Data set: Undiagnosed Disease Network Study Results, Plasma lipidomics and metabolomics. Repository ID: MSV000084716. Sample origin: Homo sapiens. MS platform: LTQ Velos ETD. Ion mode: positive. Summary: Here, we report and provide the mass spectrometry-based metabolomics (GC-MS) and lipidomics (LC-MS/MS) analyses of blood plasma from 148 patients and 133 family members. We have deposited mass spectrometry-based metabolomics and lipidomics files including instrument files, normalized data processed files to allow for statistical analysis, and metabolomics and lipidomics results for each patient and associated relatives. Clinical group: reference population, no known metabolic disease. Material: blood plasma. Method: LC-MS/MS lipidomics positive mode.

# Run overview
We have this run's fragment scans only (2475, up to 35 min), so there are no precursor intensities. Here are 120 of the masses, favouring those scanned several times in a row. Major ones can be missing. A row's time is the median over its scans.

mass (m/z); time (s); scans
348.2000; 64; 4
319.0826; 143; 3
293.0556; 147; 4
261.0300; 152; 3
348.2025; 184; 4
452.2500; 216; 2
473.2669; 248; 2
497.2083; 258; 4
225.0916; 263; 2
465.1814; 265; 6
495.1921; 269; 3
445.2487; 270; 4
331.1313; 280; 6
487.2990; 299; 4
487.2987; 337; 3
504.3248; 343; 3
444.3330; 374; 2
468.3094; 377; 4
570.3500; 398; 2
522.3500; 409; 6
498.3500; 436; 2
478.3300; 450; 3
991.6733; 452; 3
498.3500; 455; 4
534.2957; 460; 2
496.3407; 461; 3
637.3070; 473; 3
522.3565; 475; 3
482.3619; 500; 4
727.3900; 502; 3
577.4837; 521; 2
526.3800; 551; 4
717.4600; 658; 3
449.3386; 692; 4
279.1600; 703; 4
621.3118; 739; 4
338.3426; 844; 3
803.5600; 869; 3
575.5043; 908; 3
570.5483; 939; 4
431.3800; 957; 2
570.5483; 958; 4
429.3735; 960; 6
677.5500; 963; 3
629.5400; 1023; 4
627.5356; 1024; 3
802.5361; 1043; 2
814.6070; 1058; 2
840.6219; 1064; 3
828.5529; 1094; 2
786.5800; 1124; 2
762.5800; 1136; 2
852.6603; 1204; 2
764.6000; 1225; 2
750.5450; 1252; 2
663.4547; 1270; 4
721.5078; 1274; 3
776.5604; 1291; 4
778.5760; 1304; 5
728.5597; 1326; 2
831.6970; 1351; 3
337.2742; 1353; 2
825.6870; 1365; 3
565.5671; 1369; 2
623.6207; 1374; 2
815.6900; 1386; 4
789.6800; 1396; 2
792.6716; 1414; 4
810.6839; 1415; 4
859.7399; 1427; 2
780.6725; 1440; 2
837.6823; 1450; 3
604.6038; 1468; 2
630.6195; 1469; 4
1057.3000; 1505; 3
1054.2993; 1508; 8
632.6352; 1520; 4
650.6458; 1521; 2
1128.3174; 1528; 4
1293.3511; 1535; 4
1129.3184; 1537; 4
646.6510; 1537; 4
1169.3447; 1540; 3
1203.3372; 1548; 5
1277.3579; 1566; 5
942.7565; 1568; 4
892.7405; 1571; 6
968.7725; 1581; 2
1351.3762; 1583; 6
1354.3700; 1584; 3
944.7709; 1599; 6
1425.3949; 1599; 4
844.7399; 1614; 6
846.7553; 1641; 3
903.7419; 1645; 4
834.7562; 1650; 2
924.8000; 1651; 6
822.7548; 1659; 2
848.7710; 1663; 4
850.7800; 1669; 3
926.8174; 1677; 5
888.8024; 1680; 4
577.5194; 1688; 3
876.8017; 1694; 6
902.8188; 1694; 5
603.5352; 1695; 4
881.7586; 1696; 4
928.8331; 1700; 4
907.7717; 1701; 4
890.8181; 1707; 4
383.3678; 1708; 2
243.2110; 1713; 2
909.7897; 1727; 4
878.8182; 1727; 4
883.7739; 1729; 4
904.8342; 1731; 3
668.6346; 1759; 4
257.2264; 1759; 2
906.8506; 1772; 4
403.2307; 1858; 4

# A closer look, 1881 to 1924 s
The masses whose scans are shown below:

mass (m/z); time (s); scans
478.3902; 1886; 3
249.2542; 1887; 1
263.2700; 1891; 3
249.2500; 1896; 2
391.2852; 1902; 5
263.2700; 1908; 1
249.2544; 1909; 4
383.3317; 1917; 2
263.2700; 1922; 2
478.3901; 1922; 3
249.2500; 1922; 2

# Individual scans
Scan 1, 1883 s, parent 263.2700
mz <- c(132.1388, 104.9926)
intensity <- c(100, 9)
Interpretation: Tentative composition C14H35N2O2+. Confidence 0.74.
Peaks:
132.1388: C7H18NO+

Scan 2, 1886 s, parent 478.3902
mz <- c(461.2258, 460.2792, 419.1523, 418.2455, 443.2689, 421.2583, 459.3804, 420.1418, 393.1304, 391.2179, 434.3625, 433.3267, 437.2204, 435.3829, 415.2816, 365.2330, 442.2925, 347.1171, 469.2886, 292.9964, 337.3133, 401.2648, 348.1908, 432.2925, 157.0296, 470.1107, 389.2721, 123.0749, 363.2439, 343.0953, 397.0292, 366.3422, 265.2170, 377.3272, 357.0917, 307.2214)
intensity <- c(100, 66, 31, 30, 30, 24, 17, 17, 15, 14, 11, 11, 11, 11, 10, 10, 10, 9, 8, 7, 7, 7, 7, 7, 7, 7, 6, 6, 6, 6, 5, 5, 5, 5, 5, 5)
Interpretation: Tentative composition C29H52NO4+.

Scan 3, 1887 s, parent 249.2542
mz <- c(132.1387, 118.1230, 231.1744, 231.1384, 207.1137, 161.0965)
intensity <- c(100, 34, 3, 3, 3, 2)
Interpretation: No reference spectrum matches. Formula: undetermined. Fragments with one fitting formula: 132.1387 C7H18NO+, 118.1230 C6H16NO+.

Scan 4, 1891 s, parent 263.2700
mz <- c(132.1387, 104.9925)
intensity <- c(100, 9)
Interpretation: Tentative composition C14H35N2O2+. Confidence 0.74.
Peaks:
132.1387: C7H18NO+

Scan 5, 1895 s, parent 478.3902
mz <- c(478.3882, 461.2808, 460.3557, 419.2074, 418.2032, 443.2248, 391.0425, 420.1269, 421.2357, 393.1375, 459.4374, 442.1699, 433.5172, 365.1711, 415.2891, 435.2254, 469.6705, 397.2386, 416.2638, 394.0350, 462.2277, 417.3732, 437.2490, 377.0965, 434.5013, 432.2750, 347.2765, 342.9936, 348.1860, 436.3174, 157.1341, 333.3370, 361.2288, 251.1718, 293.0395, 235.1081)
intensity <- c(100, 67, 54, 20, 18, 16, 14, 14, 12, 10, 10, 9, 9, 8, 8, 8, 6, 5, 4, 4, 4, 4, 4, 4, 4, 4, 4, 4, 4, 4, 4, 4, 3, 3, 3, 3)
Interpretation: Tentative composition C29H52NO4+. This scan alone may not settle the call.

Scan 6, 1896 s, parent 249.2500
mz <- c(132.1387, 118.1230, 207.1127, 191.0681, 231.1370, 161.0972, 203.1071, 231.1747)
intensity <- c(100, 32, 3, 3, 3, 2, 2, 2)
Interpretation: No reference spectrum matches. Formula: undetermined.

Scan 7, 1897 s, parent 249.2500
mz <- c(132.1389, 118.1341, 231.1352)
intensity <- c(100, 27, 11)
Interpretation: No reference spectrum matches. Formula: undetermined.

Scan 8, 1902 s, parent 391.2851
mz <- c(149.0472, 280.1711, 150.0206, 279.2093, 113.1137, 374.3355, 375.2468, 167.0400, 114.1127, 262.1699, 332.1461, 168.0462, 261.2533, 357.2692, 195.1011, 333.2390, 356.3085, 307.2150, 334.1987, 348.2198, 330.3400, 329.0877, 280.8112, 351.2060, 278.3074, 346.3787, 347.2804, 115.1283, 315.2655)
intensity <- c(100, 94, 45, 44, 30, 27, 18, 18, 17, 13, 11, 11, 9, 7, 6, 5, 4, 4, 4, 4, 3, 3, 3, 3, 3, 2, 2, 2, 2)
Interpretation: The ion is C24H39O4+. This scan alone may not settle the call. Some main peaks are unassigned, so the spectrum may be mixed.

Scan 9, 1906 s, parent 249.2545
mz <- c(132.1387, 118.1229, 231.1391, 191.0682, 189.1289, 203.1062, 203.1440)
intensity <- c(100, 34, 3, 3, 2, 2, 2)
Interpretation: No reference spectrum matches. Formula: undetermined. Fragments with one fitting formula: 132.1387 C7H18NO+, 118.1229 C6H16NO+.

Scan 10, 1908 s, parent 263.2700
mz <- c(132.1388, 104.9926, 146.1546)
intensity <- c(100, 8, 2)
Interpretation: Tentative composition C14H35N2O2+. Confidence 0.74.
Peaks:
132.1388: C7H18NO+

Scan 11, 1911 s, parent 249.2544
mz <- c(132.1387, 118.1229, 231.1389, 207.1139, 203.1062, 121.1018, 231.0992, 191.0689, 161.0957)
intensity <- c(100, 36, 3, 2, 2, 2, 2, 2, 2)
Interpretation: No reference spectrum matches. Formula: undetermined. Fragments with one fitting formula: 132.1387 C7H18NO+, 118.1229 C6H16NO+.

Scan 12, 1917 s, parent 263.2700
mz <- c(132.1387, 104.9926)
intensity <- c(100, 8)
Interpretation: Tentative composition C14H35N2O2+. Confidence 0.74.
Peaks:
132.1387: C7H18NO+

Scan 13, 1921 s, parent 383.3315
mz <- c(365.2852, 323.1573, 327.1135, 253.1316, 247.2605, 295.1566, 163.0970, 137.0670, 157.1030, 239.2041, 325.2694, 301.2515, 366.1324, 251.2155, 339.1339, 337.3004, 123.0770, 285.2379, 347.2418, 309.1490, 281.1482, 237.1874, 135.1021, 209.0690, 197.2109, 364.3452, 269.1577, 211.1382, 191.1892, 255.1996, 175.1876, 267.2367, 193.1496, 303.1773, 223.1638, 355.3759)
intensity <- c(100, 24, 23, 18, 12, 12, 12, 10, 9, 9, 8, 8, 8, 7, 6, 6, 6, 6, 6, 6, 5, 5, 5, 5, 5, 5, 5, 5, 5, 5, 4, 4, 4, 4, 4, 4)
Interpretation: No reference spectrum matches. Formula: undetermined. Fragments with one fitting formula: 163.0970 C7H15O4+, 135.1021 C6H15O3+.

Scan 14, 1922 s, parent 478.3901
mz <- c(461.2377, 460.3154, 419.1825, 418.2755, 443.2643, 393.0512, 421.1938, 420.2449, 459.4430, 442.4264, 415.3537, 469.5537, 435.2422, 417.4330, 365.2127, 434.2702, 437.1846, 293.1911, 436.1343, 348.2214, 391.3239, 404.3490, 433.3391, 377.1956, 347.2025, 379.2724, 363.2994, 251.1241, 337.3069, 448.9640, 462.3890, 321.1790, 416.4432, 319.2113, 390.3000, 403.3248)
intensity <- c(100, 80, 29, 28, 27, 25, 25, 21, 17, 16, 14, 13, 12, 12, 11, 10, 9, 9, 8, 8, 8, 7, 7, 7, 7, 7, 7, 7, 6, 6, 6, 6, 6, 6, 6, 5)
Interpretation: Tentative composition C29H52NO4+.

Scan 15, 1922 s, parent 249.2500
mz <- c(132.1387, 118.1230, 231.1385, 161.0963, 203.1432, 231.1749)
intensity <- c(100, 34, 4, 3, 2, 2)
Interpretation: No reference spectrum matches. Formula: undetermined.

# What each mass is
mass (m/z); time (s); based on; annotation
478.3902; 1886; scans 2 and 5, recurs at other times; tentatively C29H52NO4+ (perhaps background, or a peak's tail)
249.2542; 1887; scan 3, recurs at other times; no label (perhaps background, or a peak's tail)
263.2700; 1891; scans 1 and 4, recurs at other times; tentatively C14H35N2O2+ (perhaps background, or a peak's tail)
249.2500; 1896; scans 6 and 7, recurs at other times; no label (perhaps background, or a peak's tail)
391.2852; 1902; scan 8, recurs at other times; probably C24H39O4+ (the spectrum may be mixed) (perhaps background, or a peak's tail)
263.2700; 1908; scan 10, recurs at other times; tentatively C14H35N2O2+ (perhaps background, or a peak's tail)
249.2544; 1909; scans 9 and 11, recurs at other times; no label (perhaps background, or a peak's tail)
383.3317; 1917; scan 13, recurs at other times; no label (perhaps background, or a peak's tail)
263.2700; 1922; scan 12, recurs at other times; tentatively C14H35N2O2+ (perhaps background, or a peak's tail)
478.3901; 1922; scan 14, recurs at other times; tentatively C29H52NO4+ (perhaps background, or a peak's tail)
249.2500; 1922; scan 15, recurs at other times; no label (perhaps background, or a peak's tail)